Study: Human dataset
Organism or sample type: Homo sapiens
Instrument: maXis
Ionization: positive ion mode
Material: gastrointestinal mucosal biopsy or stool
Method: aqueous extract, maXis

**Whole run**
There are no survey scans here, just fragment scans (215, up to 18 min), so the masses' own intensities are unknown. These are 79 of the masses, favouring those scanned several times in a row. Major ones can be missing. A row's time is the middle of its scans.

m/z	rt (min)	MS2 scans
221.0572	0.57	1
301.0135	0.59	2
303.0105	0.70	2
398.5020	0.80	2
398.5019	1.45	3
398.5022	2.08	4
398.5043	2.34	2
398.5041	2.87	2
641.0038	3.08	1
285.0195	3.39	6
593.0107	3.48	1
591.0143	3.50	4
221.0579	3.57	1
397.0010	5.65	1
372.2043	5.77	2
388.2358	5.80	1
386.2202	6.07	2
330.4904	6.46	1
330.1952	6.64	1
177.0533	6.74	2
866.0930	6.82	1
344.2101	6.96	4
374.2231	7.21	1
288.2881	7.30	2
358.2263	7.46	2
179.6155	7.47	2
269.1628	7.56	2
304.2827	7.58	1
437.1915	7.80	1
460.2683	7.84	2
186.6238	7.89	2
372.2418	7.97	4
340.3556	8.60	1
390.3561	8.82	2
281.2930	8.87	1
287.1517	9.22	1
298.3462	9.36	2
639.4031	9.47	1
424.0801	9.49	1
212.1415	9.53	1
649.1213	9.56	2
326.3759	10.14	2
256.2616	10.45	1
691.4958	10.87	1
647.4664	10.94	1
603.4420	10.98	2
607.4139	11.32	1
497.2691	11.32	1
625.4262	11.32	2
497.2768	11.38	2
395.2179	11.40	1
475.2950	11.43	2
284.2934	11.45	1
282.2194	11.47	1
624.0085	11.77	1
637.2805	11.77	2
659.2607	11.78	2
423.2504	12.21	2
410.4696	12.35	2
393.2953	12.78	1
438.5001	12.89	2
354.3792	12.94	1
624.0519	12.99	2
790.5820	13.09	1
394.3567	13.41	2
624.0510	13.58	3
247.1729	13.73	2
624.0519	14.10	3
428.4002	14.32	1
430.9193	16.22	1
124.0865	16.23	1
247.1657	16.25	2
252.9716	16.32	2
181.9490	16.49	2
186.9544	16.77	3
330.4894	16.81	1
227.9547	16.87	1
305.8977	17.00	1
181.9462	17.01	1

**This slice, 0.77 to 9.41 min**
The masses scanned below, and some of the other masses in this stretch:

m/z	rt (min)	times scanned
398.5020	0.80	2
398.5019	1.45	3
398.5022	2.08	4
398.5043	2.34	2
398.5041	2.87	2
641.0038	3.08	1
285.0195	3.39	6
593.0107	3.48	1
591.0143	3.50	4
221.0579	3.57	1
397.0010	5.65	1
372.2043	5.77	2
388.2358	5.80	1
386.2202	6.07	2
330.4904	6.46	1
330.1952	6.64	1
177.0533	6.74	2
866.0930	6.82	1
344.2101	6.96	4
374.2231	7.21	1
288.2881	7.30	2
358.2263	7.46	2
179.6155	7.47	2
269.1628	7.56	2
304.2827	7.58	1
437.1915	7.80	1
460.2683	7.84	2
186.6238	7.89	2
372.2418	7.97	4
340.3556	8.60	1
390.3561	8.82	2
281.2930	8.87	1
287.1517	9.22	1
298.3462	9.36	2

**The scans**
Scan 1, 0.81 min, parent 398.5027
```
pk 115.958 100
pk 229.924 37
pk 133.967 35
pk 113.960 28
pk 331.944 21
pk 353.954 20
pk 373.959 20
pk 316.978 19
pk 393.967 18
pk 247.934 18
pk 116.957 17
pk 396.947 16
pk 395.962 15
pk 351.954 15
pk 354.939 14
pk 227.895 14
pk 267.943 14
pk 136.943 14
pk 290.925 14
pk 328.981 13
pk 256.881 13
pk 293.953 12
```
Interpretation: Likely inorganic or metal-containing ion. This scan alone may not settle the call.

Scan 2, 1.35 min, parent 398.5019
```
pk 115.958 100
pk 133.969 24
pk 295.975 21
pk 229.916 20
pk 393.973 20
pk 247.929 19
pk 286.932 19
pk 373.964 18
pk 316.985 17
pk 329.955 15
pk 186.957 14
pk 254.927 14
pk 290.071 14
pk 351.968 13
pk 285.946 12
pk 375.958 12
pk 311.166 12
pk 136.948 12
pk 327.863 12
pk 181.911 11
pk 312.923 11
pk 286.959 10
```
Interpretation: Likely inorganic or metal-containing ion. This scan alone may not settle the call.

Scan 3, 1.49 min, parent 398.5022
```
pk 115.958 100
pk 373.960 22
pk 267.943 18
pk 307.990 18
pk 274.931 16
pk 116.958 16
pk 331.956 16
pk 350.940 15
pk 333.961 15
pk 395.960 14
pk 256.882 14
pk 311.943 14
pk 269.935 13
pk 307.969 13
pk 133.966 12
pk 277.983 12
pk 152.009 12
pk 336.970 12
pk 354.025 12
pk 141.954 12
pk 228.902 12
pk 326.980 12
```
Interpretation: Likely inorganic or metal-containing ion. This scan alone may not settle the call.

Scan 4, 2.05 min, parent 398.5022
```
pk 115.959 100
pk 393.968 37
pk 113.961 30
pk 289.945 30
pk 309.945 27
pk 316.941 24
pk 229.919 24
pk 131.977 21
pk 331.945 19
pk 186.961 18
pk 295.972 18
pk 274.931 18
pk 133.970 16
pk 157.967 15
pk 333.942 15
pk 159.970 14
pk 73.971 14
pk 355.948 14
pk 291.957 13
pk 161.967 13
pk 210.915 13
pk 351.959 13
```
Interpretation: Likely inorganic or metal-containing ion. This scan alone may not settle the call.

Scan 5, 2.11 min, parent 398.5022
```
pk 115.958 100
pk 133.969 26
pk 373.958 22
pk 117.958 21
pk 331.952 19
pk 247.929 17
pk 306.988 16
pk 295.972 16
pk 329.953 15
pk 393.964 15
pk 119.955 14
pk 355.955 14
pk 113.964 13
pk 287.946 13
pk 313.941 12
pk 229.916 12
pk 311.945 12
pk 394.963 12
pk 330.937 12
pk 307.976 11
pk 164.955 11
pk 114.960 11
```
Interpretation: Likely inorganic or metal-containing ion. This scan alone may not settle the call.

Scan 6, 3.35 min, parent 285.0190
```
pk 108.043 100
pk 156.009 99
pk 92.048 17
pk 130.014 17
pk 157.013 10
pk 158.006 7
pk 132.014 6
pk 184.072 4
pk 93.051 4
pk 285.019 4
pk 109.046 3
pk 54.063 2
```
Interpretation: [M+H]+ of C10H9ClN4O2S, probably Sulfachloropyridazine, Nc1ccc(S(=O)(=O)Nc2ccc(Cl)nn2)cc1. Likely class: Benzene and substituted derivatives.
Fragment ions:
- 92.048: C6H6N+ (piece *c1ccc(N)cc1)
- 108.043: C6H6NO+ loss of C4H4ClN3OS
- 285.019: C10H10ClN4O2S+ precursor
Ranked candidates for C10H9ClN4O2S [M+H]+:
- Sulfachloropyridazine, Nc1ccc(S(=O)(=O)Nc2ccc(Cl)nn2)cc1: 0.77
- Sulfaclozine, Nc1ccc(S(=O)(=O)Nc2cncc(Cl)n2)cc1: 0.04
- none of these: 0.19

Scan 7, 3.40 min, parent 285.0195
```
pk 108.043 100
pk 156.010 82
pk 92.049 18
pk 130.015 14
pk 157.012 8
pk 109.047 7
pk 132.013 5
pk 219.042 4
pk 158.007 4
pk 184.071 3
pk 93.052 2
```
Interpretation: [M+H]+ of C10H9ClN4O2S, probably Sulfachloropyridazine, Nc1ccc(S(=O)(=O)Nc2ccc(Cl)nn2)cc1. Likely class: Benzene and substituted derivatives.
Fragment ions:
- 92.049: C6H6N+ (piece *c1ccc(N)cc1)
- 108.043: C6H6NO+ loss of C4H4ClN3OS
- 130.015: C4H5ClN3+ (piece *Nc1ccc(Cl)nn1)
- 156.010: C6H6NO2S+ (piece *S(=O)(=O)c1ccc(N)cc1)
Ranked candidates for C10H9ClN4O2S [M+H]+:
- Sulfachloropyridazine, Nc1ccc(S(=O)(=O)Nc2ccc(Cl)nn2)cc1: 0.78
- Sulfaclozine, Nc1ccc(S(=O)(=O)Nc2cncc(Cl)n2)cc1: 0.04
- none of these: 0.18

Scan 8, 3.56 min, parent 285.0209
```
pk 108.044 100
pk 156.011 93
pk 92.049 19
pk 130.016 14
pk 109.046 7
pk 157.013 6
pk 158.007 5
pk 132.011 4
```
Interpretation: [M+H]+ of C10H9ClN4O2S, probably Sulfachloropyridazine, Nc1ccc(S(=O)(=O)Nc2ccc(Cl)nn2)cc1. Likely class: Benzene and substituted derivatives.
Fragment ions:
- 92.049: C6H6N+ (piece *c1ccc(N)cc1)
- 108.044: C6H6NO+ loss of C4H4ClN3OS
- 130.016: C4H5ClN3+ (piece *Nc1ccc(Cl)nn1)
- 156.011: C6H6NO2S+ (piece *S(=O)(=O)c1ccc(N)cc1)
Ranked candidates for C10H9ClN4O2S [M+H]+:
- Sulfachloropyridazine, Nc1ccc(S(=O)(=O)Nc2ccc(Cl)nn2)cc1: 0.78
- Sulfaclozine, Nc1ccc(S(=O)(=O)Nc2cncc(Cl)n2)cc1: 0.04
- none of these: 0.18

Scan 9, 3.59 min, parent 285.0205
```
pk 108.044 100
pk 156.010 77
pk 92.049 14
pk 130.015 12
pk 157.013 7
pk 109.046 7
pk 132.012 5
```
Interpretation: [M+H]+ of C10H9ClN4O2S, probably Sulfachloropyridazine, Nc1ccc(S(=O)(=O)Nc2ccc(Cl)nn2)cc1. Likely class: Benzene and substituted derivatives.
Fragment ions:
- 92.049: C6H6N+ (piece *c1ccc(N)cc1)
- 108.044: C6H6NO+ loss of C4H4ClN3OS
- 130.015: C4H5ClN3+ (piece *Nc1ccc(Cl)nn1)
- 132.012: C4H6NO2S+ loss of C6H4ClN3
- 156.010: C6H6NO2S+ (piece *S(=O)(=O)c1ccc(N)cc1)
Ranked candidates for C10H9ClN4O2S [M+H]+:
- Sulfachloropyridazine, Nc1ccc(S(=O)(=O)Nc2ccc(Cl)nn2)cc1: 0.78
- Sulfaclozine, Nc1ccc(S(=O)(=O)Nc2cncc(Cl)n2)cc1: 0.04
- none of these: 0.18

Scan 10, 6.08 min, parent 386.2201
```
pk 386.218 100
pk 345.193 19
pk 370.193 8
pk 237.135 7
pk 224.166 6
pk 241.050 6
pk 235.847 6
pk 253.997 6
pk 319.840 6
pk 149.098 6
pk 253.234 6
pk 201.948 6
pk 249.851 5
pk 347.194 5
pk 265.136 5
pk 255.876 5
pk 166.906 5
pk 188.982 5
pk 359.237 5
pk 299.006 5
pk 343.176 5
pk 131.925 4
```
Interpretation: Mass differences fit C6H10O5 to 224.166.

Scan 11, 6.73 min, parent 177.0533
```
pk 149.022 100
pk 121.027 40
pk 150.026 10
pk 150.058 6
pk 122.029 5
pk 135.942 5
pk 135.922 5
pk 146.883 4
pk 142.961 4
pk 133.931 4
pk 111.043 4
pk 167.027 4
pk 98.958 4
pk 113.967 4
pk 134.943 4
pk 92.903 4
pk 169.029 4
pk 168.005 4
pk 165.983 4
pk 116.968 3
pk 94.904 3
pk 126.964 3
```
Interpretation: The ion is C10H9O3+. This scan alone may not settle the call.
Fragment ions:
- 111.043: C6H7O2+ loss of C4H2O
- 121.027: C7H5O2+ loss of C3H4O
- 149.022: C8H5O3+ loss of C2H4
Ranked candidates for C10H10O4 [M+H-H2O]+:
- Monoethyl phthalate, CCOC(=O)c1ccccc1C(=O)O: 0.32
- none of these: 0.68

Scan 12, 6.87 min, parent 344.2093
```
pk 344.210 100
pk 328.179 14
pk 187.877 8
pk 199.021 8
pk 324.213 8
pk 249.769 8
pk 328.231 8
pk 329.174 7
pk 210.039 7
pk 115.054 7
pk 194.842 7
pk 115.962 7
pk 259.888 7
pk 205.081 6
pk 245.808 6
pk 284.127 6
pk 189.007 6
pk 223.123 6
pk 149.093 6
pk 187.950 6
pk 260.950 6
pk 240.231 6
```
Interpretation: Best ion formula, uncertain: C23H26N3+. This scan alone may not settle the call.

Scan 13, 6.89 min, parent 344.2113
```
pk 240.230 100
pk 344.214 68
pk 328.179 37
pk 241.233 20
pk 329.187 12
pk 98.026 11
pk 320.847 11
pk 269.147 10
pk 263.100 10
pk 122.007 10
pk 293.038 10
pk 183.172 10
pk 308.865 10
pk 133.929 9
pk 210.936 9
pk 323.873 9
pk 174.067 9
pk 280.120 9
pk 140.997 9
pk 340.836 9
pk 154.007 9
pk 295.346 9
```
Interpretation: Best ion formula, uncertain: C23H26N3+. This scan alone may not settle the call. Much of the strong signal is not assigned to this ion.

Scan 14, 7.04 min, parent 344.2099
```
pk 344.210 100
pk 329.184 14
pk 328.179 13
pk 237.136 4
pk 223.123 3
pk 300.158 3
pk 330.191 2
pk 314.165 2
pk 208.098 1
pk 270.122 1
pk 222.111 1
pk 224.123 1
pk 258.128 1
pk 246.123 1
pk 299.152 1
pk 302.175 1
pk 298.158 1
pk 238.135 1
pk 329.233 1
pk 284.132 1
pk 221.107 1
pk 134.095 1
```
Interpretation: Best ion formula, uncertain: C23H26N3+. This scan alone may not settle the call.

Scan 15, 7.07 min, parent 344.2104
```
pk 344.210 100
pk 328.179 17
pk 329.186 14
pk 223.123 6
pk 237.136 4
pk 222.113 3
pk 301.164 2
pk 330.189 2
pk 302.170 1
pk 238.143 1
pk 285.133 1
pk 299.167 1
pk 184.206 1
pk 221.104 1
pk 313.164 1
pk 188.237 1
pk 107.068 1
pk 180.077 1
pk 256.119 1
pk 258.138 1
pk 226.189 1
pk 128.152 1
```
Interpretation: C23H26N3+; most likely C23H25N3 as [M+H]+. No structure assigned.
Fragment ions:
- 223.123: C15H15N2+ loss of C8H11N
- 237.136: C16H17N2+ loss of C7H9N
- 328.179: C22H22N3+ loss of CH4
- 344.210: C23H26N3+ precursor
Ranked candidates for C23H25N3 [M+H]+:
- Methyl violet 2B free base, CN(C)c1ccc(C(=C2C=CC(=N)C=C2)c2ccc(N(C)C)cc2)cc1: 0.48
- CN(C)c1ccc(C(=Nc2ccccc2)c2ccc(N(C)C)cc2)cc1: 0.06
- none of these: 0.46

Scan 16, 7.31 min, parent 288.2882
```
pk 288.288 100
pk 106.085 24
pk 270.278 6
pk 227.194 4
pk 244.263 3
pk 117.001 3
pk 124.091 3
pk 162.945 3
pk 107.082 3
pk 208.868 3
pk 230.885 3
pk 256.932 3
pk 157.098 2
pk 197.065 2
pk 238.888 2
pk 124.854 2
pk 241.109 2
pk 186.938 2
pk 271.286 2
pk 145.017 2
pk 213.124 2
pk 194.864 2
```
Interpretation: Best ion formula, uncertain: C17H38NO2+.

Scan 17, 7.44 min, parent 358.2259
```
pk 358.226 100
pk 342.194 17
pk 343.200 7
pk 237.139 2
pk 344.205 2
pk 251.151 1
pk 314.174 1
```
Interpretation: Best ion formula, uncertain: C24H28N3+. This scan alone may not settle the call.
Fragment ions:
- 237.139: C16H17N2+ loss of C8H11N
- 342.194: C23H24N3+ loss of CH4
- 358.226: C24H28N3+ precursor

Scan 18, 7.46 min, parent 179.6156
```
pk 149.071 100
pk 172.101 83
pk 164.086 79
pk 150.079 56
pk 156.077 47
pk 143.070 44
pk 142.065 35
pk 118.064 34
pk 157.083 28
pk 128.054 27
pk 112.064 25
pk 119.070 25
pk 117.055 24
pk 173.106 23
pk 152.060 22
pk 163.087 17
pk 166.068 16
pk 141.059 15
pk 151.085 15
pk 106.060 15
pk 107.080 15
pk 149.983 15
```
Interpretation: No confident match or formula.

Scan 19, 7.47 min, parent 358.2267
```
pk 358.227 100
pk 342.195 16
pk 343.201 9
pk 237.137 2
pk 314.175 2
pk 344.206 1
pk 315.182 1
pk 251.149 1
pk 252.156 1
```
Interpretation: C24H28N3+; most likely C24H28N3 as [M]+. No structure assigned. Likely class: Benzene and substituted derivatives.
Fragment ions:
- 237.137: C16H17N2+ loss of C8H11N
- 342.195: C23H24N3+ loss of CH4
- 358.227: C24H28N3+ precursor
Ranked candidates for C24H28N3 [M]+:
- CNc1ccc(C(=C2C=CC(=[N+](C)C)C=C2)c2ccc(N(C)C)cc2)cc1: 0.58
- none of these: 0.42

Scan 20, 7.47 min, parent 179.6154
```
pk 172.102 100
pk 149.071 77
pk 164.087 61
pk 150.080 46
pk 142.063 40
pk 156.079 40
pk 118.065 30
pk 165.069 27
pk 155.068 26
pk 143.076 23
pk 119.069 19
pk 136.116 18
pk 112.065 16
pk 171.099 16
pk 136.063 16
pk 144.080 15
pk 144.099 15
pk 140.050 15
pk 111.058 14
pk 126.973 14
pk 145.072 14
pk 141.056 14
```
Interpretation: Unknown.

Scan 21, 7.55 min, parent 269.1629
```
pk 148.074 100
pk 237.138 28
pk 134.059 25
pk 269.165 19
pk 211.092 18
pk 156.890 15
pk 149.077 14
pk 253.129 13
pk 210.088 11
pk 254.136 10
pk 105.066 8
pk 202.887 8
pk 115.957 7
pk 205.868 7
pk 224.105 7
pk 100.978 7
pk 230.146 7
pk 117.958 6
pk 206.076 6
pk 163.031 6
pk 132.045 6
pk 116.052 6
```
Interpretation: C17H21N2O+; most likely C17H20N2O as [M+H]+. No structure assigned. Much of the strong signal is not assigned to this ion.

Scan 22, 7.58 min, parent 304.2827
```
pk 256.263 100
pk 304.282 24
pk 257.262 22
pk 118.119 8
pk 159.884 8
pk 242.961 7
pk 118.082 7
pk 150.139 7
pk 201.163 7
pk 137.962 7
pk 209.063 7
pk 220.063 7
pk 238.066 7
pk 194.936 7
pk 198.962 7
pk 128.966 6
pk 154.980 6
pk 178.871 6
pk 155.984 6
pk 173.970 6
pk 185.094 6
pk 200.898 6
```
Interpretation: Best ion formula, uncertain: C17H38NO3+. This scan alone may not settle the call.
Fragment ions:
- 256.263: C16H34NO+ loss of CH4O2
- 304.282: C17H38NO3+ precursor

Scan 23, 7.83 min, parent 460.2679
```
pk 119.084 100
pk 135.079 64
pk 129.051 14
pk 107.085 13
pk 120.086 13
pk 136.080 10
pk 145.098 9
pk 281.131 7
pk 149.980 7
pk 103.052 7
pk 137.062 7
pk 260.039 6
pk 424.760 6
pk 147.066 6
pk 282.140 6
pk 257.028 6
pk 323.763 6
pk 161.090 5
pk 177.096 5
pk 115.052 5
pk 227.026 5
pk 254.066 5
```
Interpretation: The ion is C26H38NO6+. This scan alone may not settle the call.
Fragment ions:
- 107.085: C8H11+
- 119.084: C9H11+
- 135.079: C9H11O+
- 147.066: C6H11O4+
- 254.066: C11H12NO6+

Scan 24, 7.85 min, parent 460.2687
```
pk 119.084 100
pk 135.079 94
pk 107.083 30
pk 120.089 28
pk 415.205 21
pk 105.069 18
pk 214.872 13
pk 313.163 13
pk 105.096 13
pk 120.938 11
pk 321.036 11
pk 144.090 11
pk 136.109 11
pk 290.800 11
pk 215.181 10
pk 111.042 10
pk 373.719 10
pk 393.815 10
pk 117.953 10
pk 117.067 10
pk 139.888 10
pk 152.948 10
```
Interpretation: The ion is C26H38NO6+. This scan alone may not settle the call.
Fragment ions:
- 105.069: C8H9+
- 119.084: C9H11+
- 135.079: C9H11O+
- 215.181: C16H23+
- 313.163: C16H25O6+ loss of C10H13N

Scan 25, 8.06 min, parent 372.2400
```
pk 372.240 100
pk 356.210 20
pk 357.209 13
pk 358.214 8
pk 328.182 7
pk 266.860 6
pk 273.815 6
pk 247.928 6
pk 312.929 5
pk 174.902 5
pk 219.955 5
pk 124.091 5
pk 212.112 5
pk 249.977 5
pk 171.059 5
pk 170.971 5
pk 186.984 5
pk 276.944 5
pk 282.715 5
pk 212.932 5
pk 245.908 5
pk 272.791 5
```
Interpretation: Best ion formula, uncertain: C25H30N3+. This scan alone may not settle the call.

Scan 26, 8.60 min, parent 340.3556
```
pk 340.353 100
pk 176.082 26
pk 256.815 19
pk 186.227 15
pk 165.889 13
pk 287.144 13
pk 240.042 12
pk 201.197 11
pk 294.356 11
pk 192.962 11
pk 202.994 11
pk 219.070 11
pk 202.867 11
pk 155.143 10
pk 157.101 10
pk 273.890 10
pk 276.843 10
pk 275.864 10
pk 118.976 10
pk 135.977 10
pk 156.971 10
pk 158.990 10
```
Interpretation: Best ion formula, uncertain: C22H46NO+. This scan alone may not settle the call. Much of the strong signal is not assigned to this ion.

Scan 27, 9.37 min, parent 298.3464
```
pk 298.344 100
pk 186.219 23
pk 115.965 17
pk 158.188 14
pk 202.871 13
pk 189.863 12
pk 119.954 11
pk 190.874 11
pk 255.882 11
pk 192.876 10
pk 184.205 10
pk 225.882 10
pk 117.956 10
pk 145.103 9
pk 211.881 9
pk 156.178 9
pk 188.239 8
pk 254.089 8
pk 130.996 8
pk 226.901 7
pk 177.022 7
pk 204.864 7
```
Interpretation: Best ion formula, uncertain: C20H44N+. Much of the strong signal is not assigned to this ion.

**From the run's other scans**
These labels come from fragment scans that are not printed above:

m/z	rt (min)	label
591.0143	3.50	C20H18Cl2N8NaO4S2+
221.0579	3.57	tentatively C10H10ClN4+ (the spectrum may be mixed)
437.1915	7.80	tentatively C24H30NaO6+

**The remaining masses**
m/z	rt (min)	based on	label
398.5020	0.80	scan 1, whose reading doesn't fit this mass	not assigned
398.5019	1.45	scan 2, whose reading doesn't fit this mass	not assigned
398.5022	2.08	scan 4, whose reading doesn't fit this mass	not assigned
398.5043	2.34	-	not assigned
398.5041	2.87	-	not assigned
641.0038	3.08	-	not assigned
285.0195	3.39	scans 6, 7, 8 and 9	likely Sulfachloropyridazine, C10H9ClN4O2S [M+H]+, often an added standard
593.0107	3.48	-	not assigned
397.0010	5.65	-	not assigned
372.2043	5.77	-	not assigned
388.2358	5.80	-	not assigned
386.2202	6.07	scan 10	not assigned
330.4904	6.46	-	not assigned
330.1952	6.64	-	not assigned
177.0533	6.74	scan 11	probably C10H9O3+
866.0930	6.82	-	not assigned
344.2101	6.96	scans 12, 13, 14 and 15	probably C23H25N3 [M+H]+
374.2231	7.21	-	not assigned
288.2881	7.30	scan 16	tentatively C17H38NO2+
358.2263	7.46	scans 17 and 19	probably C24H28N3 [M]+
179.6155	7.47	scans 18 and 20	not assigned
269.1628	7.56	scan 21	probably C17H20N2O [M+H]+ (the spectrum may be mixed)
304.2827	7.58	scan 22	tentatively C17H38NO3+
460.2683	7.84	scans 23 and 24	probably C26H38NO6+
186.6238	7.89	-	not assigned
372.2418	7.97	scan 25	tentatively C25H30N3+
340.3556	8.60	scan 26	tentatively C22H46NO+ (the spectrum may be mixed)
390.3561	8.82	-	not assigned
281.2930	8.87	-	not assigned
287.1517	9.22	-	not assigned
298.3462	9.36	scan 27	tentatively C20H44N+ (the spectrum may be mixed)